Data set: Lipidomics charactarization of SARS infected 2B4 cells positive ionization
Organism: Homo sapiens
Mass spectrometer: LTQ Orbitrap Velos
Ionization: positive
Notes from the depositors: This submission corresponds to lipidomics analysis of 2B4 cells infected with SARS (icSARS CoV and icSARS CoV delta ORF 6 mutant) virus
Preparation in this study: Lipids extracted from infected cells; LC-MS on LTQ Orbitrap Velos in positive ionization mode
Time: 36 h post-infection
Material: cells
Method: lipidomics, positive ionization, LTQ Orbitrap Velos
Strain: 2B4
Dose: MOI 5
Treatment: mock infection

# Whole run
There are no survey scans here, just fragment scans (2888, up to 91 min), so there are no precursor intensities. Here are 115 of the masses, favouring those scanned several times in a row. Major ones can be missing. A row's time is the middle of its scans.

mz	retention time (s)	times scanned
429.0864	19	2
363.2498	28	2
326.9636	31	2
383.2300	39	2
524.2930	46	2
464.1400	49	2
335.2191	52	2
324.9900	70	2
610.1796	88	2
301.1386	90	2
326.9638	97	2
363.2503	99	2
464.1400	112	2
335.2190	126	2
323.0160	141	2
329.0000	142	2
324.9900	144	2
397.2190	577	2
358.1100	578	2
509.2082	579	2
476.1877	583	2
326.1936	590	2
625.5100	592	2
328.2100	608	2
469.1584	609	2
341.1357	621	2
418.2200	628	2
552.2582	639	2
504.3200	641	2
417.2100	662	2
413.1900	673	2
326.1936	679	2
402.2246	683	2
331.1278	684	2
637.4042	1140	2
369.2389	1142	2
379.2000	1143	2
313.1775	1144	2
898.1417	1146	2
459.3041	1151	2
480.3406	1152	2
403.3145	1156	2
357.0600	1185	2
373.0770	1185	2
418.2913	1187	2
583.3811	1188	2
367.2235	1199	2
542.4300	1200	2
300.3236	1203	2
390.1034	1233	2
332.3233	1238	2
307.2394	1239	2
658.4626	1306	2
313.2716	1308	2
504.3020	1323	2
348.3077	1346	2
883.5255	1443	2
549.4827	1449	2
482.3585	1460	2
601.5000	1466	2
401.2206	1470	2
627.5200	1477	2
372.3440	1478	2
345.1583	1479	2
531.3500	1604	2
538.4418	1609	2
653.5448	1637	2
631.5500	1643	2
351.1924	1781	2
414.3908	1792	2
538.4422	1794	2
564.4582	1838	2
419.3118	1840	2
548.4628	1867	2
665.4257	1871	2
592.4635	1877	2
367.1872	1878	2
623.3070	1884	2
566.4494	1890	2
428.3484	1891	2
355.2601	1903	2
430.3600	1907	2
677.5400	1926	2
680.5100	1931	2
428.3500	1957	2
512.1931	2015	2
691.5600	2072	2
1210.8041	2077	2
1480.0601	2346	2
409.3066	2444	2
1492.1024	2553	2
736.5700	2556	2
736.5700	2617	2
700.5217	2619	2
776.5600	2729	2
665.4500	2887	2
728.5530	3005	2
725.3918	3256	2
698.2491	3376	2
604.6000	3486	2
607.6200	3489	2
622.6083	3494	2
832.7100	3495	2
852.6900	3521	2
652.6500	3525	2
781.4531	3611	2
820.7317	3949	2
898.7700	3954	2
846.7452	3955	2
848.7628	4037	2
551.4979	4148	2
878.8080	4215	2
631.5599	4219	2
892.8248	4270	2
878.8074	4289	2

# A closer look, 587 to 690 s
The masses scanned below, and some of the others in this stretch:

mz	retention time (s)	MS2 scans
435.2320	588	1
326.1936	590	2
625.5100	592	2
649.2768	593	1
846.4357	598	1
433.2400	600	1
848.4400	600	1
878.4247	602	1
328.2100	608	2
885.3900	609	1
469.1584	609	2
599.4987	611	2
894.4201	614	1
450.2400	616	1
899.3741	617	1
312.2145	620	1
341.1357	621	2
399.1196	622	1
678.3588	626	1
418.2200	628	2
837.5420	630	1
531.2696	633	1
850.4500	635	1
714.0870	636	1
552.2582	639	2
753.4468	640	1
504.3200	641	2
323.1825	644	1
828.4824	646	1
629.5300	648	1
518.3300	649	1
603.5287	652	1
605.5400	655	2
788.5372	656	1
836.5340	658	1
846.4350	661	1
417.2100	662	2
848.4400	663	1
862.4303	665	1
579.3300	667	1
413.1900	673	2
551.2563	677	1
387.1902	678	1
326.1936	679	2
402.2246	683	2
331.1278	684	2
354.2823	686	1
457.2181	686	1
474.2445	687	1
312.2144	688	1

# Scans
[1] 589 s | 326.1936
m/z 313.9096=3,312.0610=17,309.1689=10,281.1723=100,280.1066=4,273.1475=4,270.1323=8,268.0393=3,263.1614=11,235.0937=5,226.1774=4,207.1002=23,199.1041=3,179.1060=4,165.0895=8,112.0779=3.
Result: Tentative composition C17H28NO5+. Estimated probability 0.66.
Peaks: 165.0895 C10H13O2+ | 207.1002 C12H15O3+ | 263.1614 C16H23O3+ (loss of CH5NO2) | 270.1323 C13H20NO5+ (loss of C4H8) | 281.1723 C16H25O4+ (loss of CH3NO)

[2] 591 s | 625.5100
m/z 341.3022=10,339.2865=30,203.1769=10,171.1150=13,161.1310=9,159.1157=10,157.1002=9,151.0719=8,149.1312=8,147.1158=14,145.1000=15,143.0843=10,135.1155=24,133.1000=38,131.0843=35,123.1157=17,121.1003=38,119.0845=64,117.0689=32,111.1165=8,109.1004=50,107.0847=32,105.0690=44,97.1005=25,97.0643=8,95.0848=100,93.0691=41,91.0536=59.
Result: Tentative composition C39H70NaO4+. Another ion of the same compound would help confirm this. Estimated probability 0.75.
Peaks: 91.0536 C7H7+ | 93.0691 C7H9+ | 95.0848 C7H11+ | 97.0643 C6H9O+ | 97.1005 C7H13+ | 105.0690 C8H9+ | 107.0847 C8H11+ | 109.1004 C8H13+ | 111.1165 C8H15+ | 117.0689 C9H9+ | 119.0845 C9H11+ | 121.1003 C9H13+ | 123.1157 C9H15+ | 131.0843 C10H11+ | 133.1000 C10H13+ | 135.1155 C10H15+ | 143.0843 C11H11+ | 145.1000 C11H13+ | 147.1158 C11H15+ | 149.1312 C11H17+ | 151.0719 C7H12NaO2+ | 157.1002 C12H13+ | 159.1157 C12H15+ | 161.1310 C12H17+ | 171.1150 C13H15+ | 339.2865 C21H39O3+ | 341.3022 C21H41O3+

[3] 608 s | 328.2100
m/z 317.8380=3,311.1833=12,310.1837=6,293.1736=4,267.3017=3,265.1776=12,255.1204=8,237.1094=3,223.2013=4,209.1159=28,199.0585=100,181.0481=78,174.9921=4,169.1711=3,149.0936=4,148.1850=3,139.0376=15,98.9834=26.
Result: Likely formula C17H26O5 ([M+NH4]+, ion C17H30NO5+). Estimated probability 0.87.
Peaks: 139.0376 C7H7O3+ | 199.0585 C9H11O5+ | 209.1159 C12H17O3+ | 255.1204 C13H19O5+ (loss of C4H11N) | 265.1776 C16H25O3+ (loss of CH5NO2) | 293.1736 C17H25O4+ (loss of H2O + NH3) | 311.1833 C17H27O5+ (loss of NH3)

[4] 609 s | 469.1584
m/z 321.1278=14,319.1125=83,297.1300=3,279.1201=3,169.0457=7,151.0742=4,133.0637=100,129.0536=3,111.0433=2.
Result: Ranked ion formulas (unconfirmed): C27H26NaO6+ 0.34.

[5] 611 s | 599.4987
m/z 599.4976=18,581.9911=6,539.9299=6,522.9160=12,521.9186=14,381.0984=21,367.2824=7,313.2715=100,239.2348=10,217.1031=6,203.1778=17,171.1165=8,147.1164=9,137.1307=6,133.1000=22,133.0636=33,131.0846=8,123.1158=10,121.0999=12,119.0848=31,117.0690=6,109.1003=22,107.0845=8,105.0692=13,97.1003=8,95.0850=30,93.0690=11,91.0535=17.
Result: Tentative composition C39H67O4+. Estimated probability 0.89. Class: Glycerolipids.
Peaks: 91.0535 C7H7+ | 93.0690 C7H9+ | 95.0850 C7H11+ | 97.1003 C7H13+ | 105.0692 C8H9+ | 107.0845 C8H11+ | 109.1003 C8H13+ | 117.0690 C9H9+ | 119.0848 C9H11+ | 121.0999 C9H13+ | 123.1158 C9H15+ | 131.0846 C10H11+ | 133.0636 C9H9O+ | 133.1000 C10H13+ | 137.1307 C10H17+ | 147.1164 C11H15+ | 171.1165 C13H15+ | 203.1778 C15H23+ | 239.2348 C16H31O+ | 313.2715 C19H37O3+ | 367.2824 C22H39O4+ | 599.4976 C39H67O4+ (precursor)

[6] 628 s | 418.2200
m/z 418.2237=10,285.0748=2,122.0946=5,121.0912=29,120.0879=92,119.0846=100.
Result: Low-mass fragments fit 119.0846 C9H11+.

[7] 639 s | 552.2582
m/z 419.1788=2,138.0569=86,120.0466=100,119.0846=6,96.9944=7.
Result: Ranked ion formulas (unconfirmed): C28H42NO8S+ 0.38. Low-mass fragments fit 119.0846 C9H11+.

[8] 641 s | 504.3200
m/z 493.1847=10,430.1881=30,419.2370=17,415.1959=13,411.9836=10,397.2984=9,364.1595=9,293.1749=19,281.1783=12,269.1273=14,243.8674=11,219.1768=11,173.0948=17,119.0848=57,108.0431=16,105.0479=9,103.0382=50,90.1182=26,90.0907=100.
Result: Low-mass fragments fit 119.0848 C9H11+, 103.0382 C4H7O3+, 90.0907 C4H12NO+.

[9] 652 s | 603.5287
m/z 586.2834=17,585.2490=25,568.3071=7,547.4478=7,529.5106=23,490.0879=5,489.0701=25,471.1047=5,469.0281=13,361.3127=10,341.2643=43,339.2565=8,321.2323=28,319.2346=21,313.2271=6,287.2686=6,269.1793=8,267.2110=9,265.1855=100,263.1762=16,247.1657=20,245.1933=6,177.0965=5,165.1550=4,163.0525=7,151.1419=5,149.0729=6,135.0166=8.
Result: Composition C39H71O4+; not identified further. A better scan would help confirm this. Some main peaks are unassigned, so the spectrum may be mixed.

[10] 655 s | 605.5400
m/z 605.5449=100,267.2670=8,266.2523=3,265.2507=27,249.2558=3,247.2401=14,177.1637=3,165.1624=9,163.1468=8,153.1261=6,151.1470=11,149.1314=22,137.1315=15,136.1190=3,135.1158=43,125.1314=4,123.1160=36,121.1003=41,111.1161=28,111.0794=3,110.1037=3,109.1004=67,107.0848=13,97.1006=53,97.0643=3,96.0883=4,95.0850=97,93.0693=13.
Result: Ranked ion formulas (unconfirmed): C34H73N2O6+ 0.18. Low-mass fragments fit 165.1624 C12H21+, 163.1468 C12H19+, 153.1261 C10H17O+, 151.1470 C11H19+, 149.1314 C11H17+, 137.1315 C10H17+, 135.1158 C10H15+, 123.1160 C9H15+, 121.1003 C9H13+, 111.1161 C8H15+, 109.1004 C8H13+, 107.0848 C8H11+, 97.1006 C7H13+, 95.0850 C7H11+, 93.0693 C7H9+.

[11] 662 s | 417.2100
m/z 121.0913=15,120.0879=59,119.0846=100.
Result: Ranked ion formulas (unconfirmed): C21H29N4O5+ 0.21. Low-mass fragments fit 119.0846 C9H11+.

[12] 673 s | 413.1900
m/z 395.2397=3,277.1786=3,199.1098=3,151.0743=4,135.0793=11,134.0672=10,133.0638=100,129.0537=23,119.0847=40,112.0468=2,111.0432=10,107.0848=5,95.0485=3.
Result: Tentative composition C22H30NaO6+. A better scan would help confirm this. Estimated probability 0.79.
Peaks: 107.0848 C8H11+ | 111.0432 C6H7O2+ | 119.0847 C9H11+ | 129.0537 C6H9O3+ | 133.0638 C9H9O+ | 135.0793 C9H11O+ | 151.0743 C9H11O2+

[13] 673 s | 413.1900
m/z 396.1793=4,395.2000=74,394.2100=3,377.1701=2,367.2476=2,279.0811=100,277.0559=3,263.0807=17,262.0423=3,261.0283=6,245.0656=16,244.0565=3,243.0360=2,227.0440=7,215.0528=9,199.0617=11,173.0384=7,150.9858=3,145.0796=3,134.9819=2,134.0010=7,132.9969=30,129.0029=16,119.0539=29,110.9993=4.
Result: Tentative composition C22H30NaO6+. A better scan would help confirm this. Some main peaks are unassigned, so the spectrum may be mixed.

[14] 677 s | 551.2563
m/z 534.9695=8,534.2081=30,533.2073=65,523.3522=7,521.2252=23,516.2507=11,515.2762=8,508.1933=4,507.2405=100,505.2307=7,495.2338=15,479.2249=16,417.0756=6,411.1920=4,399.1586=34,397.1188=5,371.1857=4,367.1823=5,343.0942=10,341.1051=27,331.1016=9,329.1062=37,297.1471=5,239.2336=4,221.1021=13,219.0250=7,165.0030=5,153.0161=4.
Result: Tentative composition C30H40NaO8+. A better scan would help confirm this.

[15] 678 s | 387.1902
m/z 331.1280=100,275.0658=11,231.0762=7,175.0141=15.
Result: Ranked ion formulas (unconfirmed): C19H32O6P+ 0.44. Neutral losses: C4H8 to 331.1280.

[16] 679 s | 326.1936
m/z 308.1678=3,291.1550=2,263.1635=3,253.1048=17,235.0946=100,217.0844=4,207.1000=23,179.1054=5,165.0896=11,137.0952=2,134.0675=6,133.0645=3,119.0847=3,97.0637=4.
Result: Likely formula C17H24O5 ([M+NH4]+, ion C17H28NO5+). Some main peaks are unassigned, so the spectrum may be mixed.

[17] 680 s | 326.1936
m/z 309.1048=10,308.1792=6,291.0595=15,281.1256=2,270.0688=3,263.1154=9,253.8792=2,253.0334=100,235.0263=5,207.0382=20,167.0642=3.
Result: Composition C17H28NO5+; not identified further. A better scan would help confirm this. Some main peaks are unassigned, so the spectrum may be mixed.

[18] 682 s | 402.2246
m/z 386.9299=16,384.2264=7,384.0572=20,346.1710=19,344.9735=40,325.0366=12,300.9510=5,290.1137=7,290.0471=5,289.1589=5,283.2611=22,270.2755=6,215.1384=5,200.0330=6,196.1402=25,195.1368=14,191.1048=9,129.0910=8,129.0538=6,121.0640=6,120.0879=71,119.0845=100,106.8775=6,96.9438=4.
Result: Likely formula C23H28O5 ([M+NH4]+, ion C23H32NO5+).

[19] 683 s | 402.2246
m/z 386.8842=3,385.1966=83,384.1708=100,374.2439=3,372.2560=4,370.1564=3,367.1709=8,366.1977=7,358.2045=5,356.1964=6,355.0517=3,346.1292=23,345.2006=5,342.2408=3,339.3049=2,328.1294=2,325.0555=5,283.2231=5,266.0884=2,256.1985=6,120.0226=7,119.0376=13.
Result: Tentative composition C23H32NO5+. A better scan would help confirm this.

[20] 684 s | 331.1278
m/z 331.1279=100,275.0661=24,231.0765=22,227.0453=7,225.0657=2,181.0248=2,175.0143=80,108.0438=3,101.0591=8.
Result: Tentative composition C15H24O6P+. Estimated probability 0.50.
Ranked candidates for C15H23O6P [M+H]+: CCCCOP(=O)(OCC1(CO)COC1)Oc1ccccc1 (in silico) 0.15 | other 0.85
Peaks: 101.0591 C5H9O2+ | 175.0143 C6H8O4P+ | 227.0453 C10H12O4P+ | 231.0765 C10H16O4P+ | 275.0661 C11H16O6P+ (loss of C4H8) | 331.1279 C15H24O6P+ (precursor)

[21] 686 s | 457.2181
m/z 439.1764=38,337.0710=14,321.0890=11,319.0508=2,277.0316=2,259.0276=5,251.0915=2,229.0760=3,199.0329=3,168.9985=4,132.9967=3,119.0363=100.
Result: Tentative composition C26H33O7+. Another ion of the same compound would help confirm this. Some main peaks are unassigned, so the spectrum may be mixed.

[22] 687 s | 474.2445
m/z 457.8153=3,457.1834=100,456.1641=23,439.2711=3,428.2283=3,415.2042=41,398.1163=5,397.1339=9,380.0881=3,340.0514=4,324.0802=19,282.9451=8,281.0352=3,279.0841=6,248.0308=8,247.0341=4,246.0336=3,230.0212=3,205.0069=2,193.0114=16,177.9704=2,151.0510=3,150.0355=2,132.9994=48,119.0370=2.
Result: Tentative composition C26H36NO7+. A better scan would help confirm this. Some main peaks are unassigned, so the spectrum may be mixed.

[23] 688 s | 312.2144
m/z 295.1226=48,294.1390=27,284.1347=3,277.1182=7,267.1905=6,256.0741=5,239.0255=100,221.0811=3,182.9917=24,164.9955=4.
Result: Tentative composition C17H30NO4+. A better scan would help confirm this. Some main peaks are unassigned, so the spectrum may be mixed.

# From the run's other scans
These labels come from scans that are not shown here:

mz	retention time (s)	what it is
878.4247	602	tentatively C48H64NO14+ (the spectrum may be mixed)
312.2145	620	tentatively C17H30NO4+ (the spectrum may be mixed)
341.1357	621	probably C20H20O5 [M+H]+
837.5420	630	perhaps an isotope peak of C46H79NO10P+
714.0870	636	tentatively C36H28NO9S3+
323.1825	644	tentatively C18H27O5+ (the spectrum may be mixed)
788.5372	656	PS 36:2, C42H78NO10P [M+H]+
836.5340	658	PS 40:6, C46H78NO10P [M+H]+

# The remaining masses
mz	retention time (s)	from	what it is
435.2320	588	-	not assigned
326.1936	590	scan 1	tentatively C17H28NO5+
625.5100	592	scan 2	tentatively C39H70NaO4+
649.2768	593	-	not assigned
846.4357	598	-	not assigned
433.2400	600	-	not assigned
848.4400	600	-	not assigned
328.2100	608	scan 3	probably C17H26O5 [M+NH4]+
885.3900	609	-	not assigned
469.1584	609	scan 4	not assigned
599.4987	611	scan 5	tentatively C39H67O4+
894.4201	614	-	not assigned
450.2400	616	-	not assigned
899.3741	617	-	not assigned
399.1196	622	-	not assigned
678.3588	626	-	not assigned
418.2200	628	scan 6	not assigned
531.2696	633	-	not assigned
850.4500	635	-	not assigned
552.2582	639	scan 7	not assigned
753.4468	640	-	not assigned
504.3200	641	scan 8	not assigned
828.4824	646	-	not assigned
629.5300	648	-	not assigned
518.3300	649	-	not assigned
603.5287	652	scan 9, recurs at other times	probably C39H71O4+ (the spectrum may be mixed) (perhaps background, or a peak's tail)
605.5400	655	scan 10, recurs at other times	not assigned (perhaps background, or a peak's tail)
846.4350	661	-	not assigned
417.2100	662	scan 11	not assigned
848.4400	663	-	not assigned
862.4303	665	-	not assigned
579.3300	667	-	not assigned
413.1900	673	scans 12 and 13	tentatively C22H30NaO6+
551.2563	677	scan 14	tentatively C30H40NaO8+
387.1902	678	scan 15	not assigned
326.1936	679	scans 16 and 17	probably C17H24O5 [M+NH4]+ (the spectrum may be mixed)
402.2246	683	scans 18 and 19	probably C23H28O5 [M+NH4]+
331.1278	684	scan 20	tentatively C15H24O6P+
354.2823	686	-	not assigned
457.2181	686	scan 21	tentatively C26H33O7+ (the spectrum may be mixed)
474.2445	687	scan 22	tentatively C26H36NO7+ (the spectrum may be mixed)
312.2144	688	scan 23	tentatively C17H30NO4+ (the spectrum may be mixed)